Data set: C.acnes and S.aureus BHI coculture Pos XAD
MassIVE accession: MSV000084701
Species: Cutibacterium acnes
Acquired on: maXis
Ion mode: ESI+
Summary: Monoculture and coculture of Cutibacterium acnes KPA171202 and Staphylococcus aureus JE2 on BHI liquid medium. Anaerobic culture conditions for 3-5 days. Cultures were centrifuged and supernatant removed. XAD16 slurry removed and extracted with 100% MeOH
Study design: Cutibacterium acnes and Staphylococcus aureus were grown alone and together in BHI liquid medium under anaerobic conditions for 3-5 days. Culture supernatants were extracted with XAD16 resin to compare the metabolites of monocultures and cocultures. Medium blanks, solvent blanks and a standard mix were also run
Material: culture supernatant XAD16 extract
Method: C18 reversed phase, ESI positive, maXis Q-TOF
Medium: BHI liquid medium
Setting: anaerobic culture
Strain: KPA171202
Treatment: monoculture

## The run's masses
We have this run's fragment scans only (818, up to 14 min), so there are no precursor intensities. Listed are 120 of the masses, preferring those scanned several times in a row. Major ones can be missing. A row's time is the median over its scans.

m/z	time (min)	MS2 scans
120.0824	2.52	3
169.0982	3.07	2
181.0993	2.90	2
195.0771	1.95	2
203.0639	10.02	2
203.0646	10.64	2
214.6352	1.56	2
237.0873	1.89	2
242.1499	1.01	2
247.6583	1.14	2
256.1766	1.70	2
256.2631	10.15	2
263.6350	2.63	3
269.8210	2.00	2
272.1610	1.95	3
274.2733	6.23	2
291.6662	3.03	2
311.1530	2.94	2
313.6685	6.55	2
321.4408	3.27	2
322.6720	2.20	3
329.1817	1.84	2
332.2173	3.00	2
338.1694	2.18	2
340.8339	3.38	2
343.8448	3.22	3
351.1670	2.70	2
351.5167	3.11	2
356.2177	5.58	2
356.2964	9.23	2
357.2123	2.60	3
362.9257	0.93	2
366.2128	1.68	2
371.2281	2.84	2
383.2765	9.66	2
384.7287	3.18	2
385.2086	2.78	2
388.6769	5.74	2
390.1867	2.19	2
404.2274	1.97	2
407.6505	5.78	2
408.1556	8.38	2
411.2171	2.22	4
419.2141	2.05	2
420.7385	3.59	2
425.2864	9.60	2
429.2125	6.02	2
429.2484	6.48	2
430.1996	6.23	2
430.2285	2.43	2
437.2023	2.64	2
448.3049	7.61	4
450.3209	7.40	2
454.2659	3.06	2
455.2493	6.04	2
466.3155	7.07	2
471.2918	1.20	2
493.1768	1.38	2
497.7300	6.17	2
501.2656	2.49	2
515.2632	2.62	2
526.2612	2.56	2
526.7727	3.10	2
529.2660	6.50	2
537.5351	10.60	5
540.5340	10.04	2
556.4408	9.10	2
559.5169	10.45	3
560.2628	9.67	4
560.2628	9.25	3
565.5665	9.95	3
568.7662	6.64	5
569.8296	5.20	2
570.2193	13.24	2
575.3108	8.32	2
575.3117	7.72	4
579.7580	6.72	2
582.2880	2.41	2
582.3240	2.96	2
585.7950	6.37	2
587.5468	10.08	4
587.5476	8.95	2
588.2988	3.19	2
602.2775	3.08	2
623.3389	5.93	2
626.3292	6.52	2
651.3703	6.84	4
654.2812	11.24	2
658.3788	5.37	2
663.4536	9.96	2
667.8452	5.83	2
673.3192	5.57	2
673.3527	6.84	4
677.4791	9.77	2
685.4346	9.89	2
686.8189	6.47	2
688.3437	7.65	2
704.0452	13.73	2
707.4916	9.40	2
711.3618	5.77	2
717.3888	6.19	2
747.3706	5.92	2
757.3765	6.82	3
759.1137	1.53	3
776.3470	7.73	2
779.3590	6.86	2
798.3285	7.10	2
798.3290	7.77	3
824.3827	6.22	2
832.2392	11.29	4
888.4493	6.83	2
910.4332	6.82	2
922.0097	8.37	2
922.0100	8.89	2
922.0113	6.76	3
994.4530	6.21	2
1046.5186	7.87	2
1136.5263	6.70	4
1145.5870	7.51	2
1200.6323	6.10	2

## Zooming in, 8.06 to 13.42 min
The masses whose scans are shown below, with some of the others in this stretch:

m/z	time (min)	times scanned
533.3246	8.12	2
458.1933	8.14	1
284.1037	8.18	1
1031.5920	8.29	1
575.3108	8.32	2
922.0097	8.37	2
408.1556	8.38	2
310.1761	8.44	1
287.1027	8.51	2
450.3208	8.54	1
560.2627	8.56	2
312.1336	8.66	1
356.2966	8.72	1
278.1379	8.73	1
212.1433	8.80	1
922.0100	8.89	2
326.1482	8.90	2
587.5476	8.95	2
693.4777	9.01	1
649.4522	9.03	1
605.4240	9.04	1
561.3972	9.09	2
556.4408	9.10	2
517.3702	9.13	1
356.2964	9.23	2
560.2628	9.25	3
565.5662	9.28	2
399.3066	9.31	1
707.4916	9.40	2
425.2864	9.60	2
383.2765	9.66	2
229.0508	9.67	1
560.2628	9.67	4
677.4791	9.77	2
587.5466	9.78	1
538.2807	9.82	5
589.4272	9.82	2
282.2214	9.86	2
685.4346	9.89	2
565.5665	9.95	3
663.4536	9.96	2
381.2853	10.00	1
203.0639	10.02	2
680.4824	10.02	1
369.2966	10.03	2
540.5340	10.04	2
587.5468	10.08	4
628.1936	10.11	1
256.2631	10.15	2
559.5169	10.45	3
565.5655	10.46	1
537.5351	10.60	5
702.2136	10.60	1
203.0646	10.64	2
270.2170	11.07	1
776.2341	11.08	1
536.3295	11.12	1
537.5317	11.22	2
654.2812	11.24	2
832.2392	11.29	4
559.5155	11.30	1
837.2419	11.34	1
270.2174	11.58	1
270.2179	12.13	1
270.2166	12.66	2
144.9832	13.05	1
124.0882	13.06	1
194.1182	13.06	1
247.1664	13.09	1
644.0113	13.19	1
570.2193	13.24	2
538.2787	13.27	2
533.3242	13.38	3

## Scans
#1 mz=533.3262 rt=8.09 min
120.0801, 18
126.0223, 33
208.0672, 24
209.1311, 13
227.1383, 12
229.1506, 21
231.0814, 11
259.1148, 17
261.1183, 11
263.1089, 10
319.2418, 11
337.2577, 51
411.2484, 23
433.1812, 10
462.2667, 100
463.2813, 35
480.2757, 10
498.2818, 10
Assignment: Tentatively Taurocholic acid, CC(CCC(=O)NCCS(=O)(=O)O)C1CCC2C3C(O)CC4CC(O)CCC4(C)C3CC(O)C12C or a related isomer (C26H45NO7S, [M+NH4]+). Confidence 0.68. Likely class: Steroids and steroid derivatives.
Annotated peaks: 337.2577 C21H37OS+ | 263.1089 C18H15O2+ | 261.1183 C15H19NOS+• | 259.1148 C16H19OS+ | 208.0672 C10H12N2OS+• | 126.0223 C2H8NO3S+
Ranked candidates for C26H45NO7S [M+NH4]+: Taurocholic acid, CC(CCC(=O)NCCS(=O)(=O)O)C1CCC2C3C(O)CC4CC(O)CCC4(C)C3CC(O)C12C 0.26 | taurohyocholic acid, CC(CCC(=O)NCCS(=O)(=O)O)C1CCC2C3C(O)C(O)C4CC(O)CCC4(C)C3CCC12C 0.05 | CC(CCC(=O)NCCS(=O)(=O)O)C1CCC2C3CC(O)C4CC(O)CCC4(C)C3CC(O)C12C 0.04 | other 0.65

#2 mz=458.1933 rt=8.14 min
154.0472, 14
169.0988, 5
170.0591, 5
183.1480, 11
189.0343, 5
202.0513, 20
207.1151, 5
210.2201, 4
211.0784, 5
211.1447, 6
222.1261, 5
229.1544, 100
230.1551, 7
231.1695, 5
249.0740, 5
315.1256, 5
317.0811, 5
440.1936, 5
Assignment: Best ion formula, uncertain: C20H32N3O7S+. Confidence 0.60.
Annotated peaks: 317.0811 C12H17N2O6S+ | 229.1544 C11H21N2O3+ | 211.1447 C11H19N2O2+ | 202.0513 C11H8NO3+ | 169.0988 C8H13N2O2+

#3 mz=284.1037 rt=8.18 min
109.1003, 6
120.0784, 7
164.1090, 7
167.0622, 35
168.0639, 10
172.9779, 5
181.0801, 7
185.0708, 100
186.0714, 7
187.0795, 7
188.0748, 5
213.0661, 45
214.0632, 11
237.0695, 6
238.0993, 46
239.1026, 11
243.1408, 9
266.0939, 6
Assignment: C15H14N3O3+; most likely C15H13N3O3 as [M+H]+. No structure assigned. A better scan would help confirm this. Confidence 0.70.
Annotated peaks: 266.0939 C15H12N3O2+ | 238.0993 C14H12N3O+ | 213.0661 C12H9N2O2+ | 185.0708 C11H9N2O+
Ranked candidates for C15H13N3O3 [M+H]+: 2-(9H-pyrido[3,4-b]indole-3-carbonylamino)propanoic acid, CC(NC(=O)c1cc2c(cn1)[nH]c1ccccc12)C(=O)O 0.18 | CC(NC(=O)c1nccc2c1[nH]c1ccccc12)C(=O)O (in silico) 0.09 | other 0.73

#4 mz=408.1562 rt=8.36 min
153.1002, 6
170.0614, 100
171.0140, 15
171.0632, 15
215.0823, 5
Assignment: C22H22N3O5+; most likely C22H21N3O5 as [M+H]+. No structure assigned. Confidence 0.78.
Annotated peaks: 215.0823 C12H11N2O2+ | 170.0614 C11H8NO+

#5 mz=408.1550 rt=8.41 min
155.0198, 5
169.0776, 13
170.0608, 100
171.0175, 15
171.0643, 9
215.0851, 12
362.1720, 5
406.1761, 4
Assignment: C22H22N3O5+; most likely C22H21N3O5 as [M+H]+. No structure assigned. A better scan would help confirm this. Confidence 0.75.
Annotated peaks: 171.0175 C6H5NO5+• | 170.0608 C11H8NO+ | 169.0776 C11H9N2+

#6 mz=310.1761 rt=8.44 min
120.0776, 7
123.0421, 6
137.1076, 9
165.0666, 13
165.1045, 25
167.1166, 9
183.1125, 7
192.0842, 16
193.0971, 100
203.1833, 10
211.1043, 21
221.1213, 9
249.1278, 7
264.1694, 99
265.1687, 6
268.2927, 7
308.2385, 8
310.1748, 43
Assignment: Composition C15H24N3O4+; not identified further. A better scan would help confirm this.

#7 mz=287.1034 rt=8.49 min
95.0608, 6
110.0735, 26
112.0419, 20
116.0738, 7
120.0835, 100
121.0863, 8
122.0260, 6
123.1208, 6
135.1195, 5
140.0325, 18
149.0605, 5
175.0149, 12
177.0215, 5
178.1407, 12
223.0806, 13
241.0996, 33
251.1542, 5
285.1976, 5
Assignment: Best ion formula, uncertain: C15H15N2O4+. A better scan would help confirm this. Some main peaks are unassigned, so the spectrum may be mixed.

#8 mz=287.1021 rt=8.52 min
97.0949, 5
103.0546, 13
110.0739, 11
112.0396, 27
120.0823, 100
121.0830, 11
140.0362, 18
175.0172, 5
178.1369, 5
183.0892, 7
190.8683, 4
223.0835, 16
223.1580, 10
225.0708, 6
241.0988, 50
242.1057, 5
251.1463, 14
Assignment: Tentatively O=C(NC(Cc1ccccc1)C(=O)O)c1ncccc1O (C15H14N2O4, [M+H]+). Confidence 0.57. Likely class: Carboxylic acids and derivatives.
Annotated peaks: 241.0988 C14H13N2O2+ | 120.0823 C8H10N+ | 112.0396 C5H6NO2+ | 103.0546 C8H7+
Ranked candidates for C15H14N2O4 [M+H]+: O=C(NC(Cc1ccccc1)C(=O)O)c1ncccc1O 0.57 | other 0.43

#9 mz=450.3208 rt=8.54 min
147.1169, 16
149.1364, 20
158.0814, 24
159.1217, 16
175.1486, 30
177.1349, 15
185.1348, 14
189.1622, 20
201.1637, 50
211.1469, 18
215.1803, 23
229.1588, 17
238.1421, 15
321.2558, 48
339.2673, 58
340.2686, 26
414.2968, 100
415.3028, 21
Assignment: Best ion formula, uncertain: C26H44NO5+. This ion alone may not settle the call.

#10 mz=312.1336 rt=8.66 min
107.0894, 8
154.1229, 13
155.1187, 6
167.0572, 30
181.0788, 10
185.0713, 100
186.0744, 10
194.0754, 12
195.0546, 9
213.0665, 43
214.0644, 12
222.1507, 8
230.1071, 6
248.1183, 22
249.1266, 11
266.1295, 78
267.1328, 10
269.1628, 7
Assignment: Tentatively CC(C)C(NC(=O)c1cc2c(cn1)[nH]c1ccccc12)C(=O)O (C17H17N3O3, [M+H]+). Confidence 0.55.
Annotated peaks: 266.1295 C16H16N3O+ | 249.1266 C16H15N3+• | 248.1183 C16H14N3+ | 214.0644 C13H10O3+• | 213.0665 C12H9N2O2+ | 185.0713 C11H9N2O+
Ranked candidates for C17H17N3O3 [M+H]+: CC(C)C(NC(=O)c1cc2c(cn1)[nH]c1ccccc12)C(=O)O 0.55 | CC(C)C(NC(=O)c1nccc2c1[nH]c1ccccc12)C(=O)O (in silico) 0.05 | other 0.40

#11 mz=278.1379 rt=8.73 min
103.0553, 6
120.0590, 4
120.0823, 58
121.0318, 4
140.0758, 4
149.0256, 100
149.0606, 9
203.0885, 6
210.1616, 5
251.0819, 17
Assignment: Best ion formula, uncertain: C15H20NO4+. A better scan would help confirm this.

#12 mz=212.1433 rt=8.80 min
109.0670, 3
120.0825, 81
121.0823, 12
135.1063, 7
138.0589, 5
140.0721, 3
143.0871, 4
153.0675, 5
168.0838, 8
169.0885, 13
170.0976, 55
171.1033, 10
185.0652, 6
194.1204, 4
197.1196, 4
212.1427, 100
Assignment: Mass differences fit C3H6 to 170.0976. Low-mass fragments fit 170.0976 C12H12N+.

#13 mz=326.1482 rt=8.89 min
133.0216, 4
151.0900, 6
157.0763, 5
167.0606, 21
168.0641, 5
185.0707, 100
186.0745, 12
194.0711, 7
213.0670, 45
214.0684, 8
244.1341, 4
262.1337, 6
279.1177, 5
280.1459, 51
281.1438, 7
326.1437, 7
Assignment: C18H20N3O3+; most likely C18H19N3O3 as [M+H]+. No structure assigned. A better scan would help confirm this. Confidence 0.81.
Annotated peaks: 280.1459 C17H18N3O+ | 262.1337 C17H16N3+ | 244.1341 C15H18NO2+ | 213.0670 C12H9N2O2+ | 194.0711 C12H8N3+ | 167.0606 C11H7N2+ | 157.0763 C10H9N2+
Ranked candidates for C18H19N3O3 [M+H]+: CCC(C)C(NC(=O)c1cc2c(cn1)[nH]c1ccccc12)C(=O)O 0.09 | CCC(C)C(NC(=O)c1nccc2c1[nH]c1ccccc12)C(=O)O (in silico) 0.08 | CC(C)CC(NC(=O)c1cc2c(cn1)[nH]c1ccccc12)C(=O)O 0.04 | other 0.79

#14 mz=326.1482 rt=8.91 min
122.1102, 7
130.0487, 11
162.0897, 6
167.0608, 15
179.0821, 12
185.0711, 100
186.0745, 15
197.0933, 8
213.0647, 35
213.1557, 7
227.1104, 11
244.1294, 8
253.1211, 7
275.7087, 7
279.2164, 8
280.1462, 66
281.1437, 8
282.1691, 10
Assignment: Best ion formula, uncertain: C18H20N3O3+. A better scan would help confirm this. Confidence 0.69.
Annotated peaks: 280.1462 C17H18N3O+ | 197.0933 C9H13N2O3+ | 185.0711 C11H9N2O+ | 179.0821 C9H11N2O2+ | 167.0608 C11H7N2+
Ranked candidates for C18H19N3O3 [M+H]+: CC(C)CC(NC(=O)c1cc2c(cn1)[nH]c1ccccc12)C(=O)O 0.32 | CCC(C)C(NC(=O)c1cc2c(cn1)[nH]c1ccccc12)C(=O)O 0.04 | other 0.64

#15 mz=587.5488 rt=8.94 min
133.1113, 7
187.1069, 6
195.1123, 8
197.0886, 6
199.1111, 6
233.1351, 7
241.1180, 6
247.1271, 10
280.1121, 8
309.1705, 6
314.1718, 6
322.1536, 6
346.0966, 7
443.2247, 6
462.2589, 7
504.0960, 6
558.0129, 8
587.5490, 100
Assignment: Best ion formula, uncertain: C36H72N2NaO2+. This ion alone may not settle the call.

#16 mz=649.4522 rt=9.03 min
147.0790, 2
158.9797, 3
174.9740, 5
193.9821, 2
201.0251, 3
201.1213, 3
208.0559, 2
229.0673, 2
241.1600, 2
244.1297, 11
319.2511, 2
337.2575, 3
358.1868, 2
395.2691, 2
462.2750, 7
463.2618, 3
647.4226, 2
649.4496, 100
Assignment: Best ion formula, uncertain: C32H66NaO11+. This ion alone may not settle the call.

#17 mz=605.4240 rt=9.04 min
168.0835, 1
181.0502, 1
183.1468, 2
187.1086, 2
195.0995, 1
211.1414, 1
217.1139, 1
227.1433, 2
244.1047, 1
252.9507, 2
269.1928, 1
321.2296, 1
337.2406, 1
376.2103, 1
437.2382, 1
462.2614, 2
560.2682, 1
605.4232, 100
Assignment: Best ion formula, uncertain: C30H62NaO10+. This ion alone may not settle the call.

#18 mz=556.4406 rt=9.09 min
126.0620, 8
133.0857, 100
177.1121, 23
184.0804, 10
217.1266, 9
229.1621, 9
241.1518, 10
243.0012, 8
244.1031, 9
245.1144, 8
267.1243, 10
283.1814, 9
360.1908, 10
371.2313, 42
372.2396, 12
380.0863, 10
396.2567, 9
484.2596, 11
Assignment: Tentatively Octaethylene glycol monododecyl ether, CCCCCCCCCCCCOCCOCCOCCOCCOCCOCCOCCOCCO or a related isomer (C28H58O9, [M+NH4]+). Confidence 0.55. Likely class: Organooxygen compounds.
Annotated peaks: 371.2313 C16H35O9+ | 244.1031 C7H18NO8+ | 177.1121 C8H17O4+ | 133.0857 C6H13O3+

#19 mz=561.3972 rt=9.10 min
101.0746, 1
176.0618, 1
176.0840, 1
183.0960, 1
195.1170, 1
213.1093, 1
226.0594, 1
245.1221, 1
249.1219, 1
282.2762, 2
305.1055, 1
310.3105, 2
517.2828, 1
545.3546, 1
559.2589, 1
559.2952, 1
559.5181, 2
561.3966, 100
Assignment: Elutes with scan 18, and the two masses fit one molecule, C28H58O9, as [M+NH4]+ there and [M+Na]+ here. That would make the ion C28H58NaO9+.

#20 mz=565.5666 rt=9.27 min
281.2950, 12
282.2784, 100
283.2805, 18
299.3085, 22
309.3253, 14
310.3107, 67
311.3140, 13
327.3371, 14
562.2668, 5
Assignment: Composition C36H73N2O2+; not identified further. A better scan would help confirm this.

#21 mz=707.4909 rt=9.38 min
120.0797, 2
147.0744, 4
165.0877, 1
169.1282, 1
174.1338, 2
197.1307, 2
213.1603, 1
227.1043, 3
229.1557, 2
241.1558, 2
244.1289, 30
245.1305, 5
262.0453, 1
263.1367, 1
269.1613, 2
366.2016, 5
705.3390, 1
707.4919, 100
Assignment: Best ion formula, uncertain: C35H72NaO12+. This ion alone may not settle the call. Confidence 0.73.
Annotated peaks: 707.4919 C35H72NaO12+ (precursor) | 269.1613 C11H25O7+

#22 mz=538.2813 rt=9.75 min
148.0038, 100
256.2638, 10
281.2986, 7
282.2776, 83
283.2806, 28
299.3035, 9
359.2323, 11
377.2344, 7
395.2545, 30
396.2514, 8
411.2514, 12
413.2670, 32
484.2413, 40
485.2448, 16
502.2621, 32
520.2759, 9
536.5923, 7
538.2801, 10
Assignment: C26H45NNaO7S+; most likely C26H45NO7S as [M+Na]+. No structure assigned. Confidence 0.94. Likely class: Steroids and steroid derivatives.
Annotated peaks: 538.2801 C26H45NNaO7S+ (precursor) | 413.2670 C24H38NaO4+ | 377.2344 C22H33O5+ | 256.2638 C16H34NO+
Ranked candidates for C26H45NO7S [M+Na]+: CC(CCC(=O)NCCS(=O)(=O)O)C1CCC2C3(O)CCC4CC(O)CCC4(C)C3CC(O)C12C 0.21 | CC(CCC(=O)NCCS(=O)(=O)O)C1CCC2C3C(O)CC4CC(O)CCC4(C)C3(O)CCC12C 0.08 | CC(CCC(=O)NCCS(=O)(=O)O)C1CCC2C3C(O)CC4CC(O)CCC4(C)C3C(O)CC12C 0.08 | CC(CCC(=O)NCCS(=O)(=O)O)C1CCC2C3CC(O)C4CC(O)CCC4(C)C3CC(O)C12C 0.06 | other 0.57

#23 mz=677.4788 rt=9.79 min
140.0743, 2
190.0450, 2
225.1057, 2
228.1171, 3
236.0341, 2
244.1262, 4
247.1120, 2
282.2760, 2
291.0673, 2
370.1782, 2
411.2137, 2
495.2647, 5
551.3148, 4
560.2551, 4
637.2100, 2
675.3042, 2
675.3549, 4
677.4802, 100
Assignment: Best ion formula, uncertain: C34H70NaO11+. This ion alone may not settle the call.

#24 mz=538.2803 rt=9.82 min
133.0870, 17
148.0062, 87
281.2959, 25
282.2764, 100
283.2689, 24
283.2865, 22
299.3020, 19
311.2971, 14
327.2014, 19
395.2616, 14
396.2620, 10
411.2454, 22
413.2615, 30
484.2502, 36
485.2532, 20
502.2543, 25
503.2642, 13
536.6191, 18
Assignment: Composition C26H45NNaO7S+; not identified further.

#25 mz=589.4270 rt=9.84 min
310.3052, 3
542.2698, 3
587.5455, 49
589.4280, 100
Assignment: Best ion formula, uncertain: C30H62NaO9+. This ion alone may not settle the call.

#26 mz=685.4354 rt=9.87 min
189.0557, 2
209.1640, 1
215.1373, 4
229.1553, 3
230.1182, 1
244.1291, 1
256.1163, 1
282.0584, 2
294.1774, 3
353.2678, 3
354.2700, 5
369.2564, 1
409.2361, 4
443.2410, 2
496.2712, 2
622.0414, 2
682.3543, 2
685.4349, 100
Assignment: Composition C42H63NaO4P+; not identified further. This ion alone may not settle the call.

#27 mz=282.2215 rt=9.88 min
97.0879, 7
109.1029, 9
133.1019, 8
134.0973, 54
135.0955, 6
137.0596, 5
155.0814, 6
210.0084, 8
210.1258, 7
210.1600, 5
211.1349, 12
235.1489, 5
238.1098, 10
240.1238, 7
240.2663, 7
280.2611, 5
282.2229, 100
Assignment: Best ion formula, uncertain: C20H28N+.

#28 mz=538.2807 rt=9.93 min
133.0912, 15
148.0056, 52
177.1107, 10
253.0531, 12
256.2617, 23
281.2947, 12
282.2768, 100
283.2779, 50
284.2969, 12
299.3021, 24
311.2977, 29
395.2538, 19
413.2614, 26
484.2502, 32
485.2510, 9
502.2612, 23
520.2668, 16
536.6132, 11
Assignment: Composition C26H45NNaO7S+; not identified further. A better scan would help confirm this.

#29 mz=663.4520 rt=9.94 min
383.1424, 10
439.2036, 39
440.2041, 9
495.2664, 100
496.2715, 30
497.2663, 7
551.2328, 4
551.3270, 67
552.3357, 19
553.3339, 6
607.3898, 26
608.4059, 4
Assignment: Likely Tris(2,4-di-tert-butylphenyl)phosphate, CC(C)(C)c1ccc(OP(=O)(Oc2ccc(C(C)(C)C)cc2C(C)(C)C)Oc2ccc(C(C)(C)C)cc2C(C)(C)C)c(C(C)(C)C)c1 (C42H63O4P, [M+H]+). Confidence 0.82.
Annotated peaks: 552.3357 C34H49O4P+• | 495.2664 C30H40O4P+ | 439.2036 C26H32O4P+ | 383.1424 C22H24O4P+
Ranked candidates for C42H63O4P [M+H]+: Tris(2,4-di-tert-butylphenyl)phosphate, CC(C)(C)c1ccc(OP(=O)(Oc2ccc(C(C)(C)C)cc2C(C)(C)C)Oc2ccc(C(C)(C)C)cc2C(C)(C)C)c(C(C)(C)C)c1 0.82 | other 0.18

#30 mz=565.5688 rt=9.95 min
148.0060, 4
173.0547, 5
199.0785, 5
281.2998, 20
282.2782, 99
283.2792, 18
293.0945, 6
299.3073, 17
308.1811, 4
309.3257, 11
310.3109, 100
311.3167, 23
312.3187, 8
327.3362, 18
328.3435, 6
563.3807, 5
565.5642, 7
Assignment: Composition C36H73N2O2+; not identified further. A better scan would help confirm this.

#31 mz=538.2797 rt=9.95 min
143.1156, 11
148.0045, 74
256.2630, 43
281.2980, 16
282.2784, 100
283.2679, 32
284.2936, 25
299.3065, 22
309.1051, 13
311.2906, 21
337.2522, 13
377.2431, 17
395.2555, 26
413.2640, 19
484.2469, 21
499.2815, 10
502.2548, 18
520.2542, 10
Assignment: Composition C26H45NNaO7S+; not identified further. A better scan would help confirm this.

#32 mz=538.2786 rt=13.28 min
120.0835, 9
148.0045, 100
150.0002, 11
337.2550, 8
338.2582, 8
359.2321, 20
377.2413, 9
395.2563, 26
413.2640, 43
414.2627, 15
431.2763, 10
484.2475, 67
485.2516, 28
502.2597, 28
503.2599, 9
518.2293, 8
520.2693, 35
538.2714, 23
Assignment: C26H45NNaO7S+; most likely C26H45NO7S as [M+Na]+. No structure assigned. Confidence 0.75. Likely class: Steroids and steroid derivatives.
Annotated peaks: 431.2763 C24H40NaO5+ | 414.2627 C23H37NNaO4+
Ranked candidates for C26H45NO7S [M+Na]+: CC(CCC(=O)NCCS(=O)(=O)O)C1CCC2C3CC(O)C4CC(O)CCC4(C)C3CC(O)C12C 0.08 | taurohyocholic acid, CC(CCC(=O)NCCS(=O)(=O)O)C1CCC2C3C(O)C(O)C4CC(O)CCC4(C)C3CCC12C 0.03 | other 0.89

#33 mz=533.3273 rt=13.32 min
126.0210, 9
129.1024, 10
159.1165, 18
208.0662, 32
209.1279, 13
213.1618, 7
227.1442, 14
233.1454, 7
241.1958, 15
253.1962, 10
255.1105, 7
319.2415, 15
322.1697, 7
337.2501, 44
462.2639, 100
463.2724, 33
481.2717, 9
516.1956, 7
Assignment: Best ion formula, uncertain: C26H49N2O7S+.

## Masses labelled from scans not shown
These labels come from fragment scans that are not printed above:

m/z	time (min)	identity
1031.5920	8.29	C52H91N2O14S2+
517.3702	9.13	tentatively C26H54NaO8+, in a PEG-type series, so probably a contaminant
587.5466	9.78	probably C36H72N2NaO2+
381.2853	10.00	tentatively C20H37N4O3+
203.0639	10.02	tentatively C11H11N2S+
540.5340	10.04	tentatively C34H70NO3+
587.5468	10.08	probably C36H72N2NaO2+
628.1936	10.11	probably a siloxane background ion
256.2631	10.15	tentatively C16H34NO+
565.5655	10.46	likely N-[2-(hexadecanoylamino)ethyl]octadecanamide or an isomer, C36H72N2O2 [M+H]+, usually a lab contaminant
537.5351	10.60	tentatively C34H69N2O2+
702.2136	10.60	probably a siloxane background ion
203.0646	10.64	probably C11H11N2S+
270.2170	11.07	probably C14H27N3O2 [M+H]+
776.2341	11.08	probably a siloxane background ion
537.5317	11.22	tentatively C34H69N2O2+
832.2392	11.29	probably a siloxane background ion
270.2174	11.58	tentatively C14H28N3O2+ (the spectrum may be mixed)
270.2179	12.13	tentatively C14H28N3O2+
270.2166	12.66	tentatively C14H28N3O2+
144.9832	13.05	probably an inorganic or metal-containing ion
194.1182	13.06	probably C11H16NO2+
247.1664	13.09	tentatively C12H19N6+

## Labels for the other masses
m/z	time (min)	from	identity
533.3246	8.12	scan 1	tentatively Taurocholic acid or an isomer, C26H45NO7S [M+NH4]+
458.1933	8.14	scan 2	tentatively C20H32N3O7S+
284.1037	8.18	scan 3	probably C15H13N3O3 [M+H]+
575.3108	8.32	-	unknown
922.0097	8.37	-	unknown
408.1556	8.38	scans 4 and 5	probably C22H21N3O5 [M+H]+
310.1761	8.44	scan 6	probably C15H24N3O4+
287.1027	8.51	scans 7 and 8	tentatively O=C(NC(Cc1ccccc1)C(=O)O)c1ncccc1O, C15H14N2O4 [M+H]+
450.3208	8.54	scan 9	tentatively C26H44NO5+
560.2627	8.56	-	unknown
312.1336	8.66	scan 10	tentatively CC(C)C(NC(=O)c1cc2c(cn1)[nH]c1ccccc12)C(=O)O, C17H17N3O3 [M+H]+
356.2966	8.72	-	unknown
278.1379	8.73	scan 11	tentatively C15H20NO4+
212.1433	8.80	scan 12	unknown
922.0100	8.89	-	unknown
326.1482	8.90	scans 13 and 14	probably C18H19N3O3 [M+H]+
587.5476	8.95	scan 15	tentatively C36H72N2NaO2+
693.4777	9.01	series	likely an ethoxylated polymer, in a series 44.026 Da apart in neutral mass
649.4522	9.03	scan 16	tentatively C32H66NaO11+, in a PEG-type series, so probably a contaminant
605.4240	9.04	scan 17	tentatively C30H62NaO10+, in a PEG-type series, so probably a contaminant
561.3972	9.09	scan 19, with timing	probably [M+Na]+ of the molecule that gives 556.4408 (tentatively Octaethylene glycol monododecyl ether or an isomer), usually a lab contaminant
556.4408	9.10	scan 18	tentatively Octaethylene glycol monododecyl ether or an isomer, C28H58O9 [M+NH4]+, usually a lab contaminant
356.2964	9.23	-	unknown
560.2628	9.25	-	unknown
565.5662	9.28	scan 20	probably C36H73N2O2+
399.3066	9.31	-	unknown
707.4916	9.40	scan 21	tentatively C35H72NaO12+
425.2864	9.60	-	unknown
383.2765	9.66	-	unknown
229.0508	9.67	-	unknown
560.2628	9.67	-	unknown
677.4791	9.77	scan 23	tentatively C34H70NaO11+
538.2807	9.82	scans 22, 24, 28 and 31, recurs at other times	probably C26H45NO7S [M+Na]+ (perhaps background, or a peak's tail)
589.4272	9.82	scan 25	tentatively C30H62NaO9+
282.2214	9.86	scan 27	tentatively C20H28N+
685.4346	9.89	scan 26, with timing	probably [M+Na]+ of the molecule that gives 663.4536 (likely Tris(2,4-di-tert-butylphenyl)phosphate), usually a lab contaminant
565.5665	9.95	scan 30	probably C36H73N2O2+
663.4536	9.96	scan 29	likely Tris(2,4-di-tert-butylphenyl)phosphate, C42H63O4P [M+H]+, usually a lab contaminant
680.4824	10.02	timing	probably [M+NH4]+ of the molecule that gives 663.4536 (likely Tris(2,4-di-tert-butylphenyl)phosphate), usually a lab contaminant
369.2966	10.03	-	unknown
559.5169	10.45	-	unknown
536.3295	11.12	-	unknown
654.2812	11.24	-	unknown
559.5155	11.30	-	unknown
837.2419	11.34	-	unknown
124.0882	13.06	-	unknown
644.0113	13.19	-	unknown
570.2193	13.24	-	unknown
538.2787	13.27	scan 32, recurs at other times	probably C26H45NO7S [M+Na]+ (perhaps background, or a peak's tail)
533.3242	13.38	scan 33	tentatively C26H49N2O7S+

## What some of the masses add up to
- At 9.10 min, 2 masses probably come from one molecule, tentatively Octaethylene glycol monododecyl ether or an isomer (C28H58O9), usually a lab contaminant: 556.4408 [M+NH4]+ and 561.3972 [M+Na]+.
- At 9.96 min, 3 masses probably come from one molecule, likely Tris(2,4-di-tert-butylphenyl)phosphate (C42H63O4P), usually a lab contaminant: 663.4536 [M+H]+, 685.4346 [M+Na]+ and 680.4824 [M+NH4]+.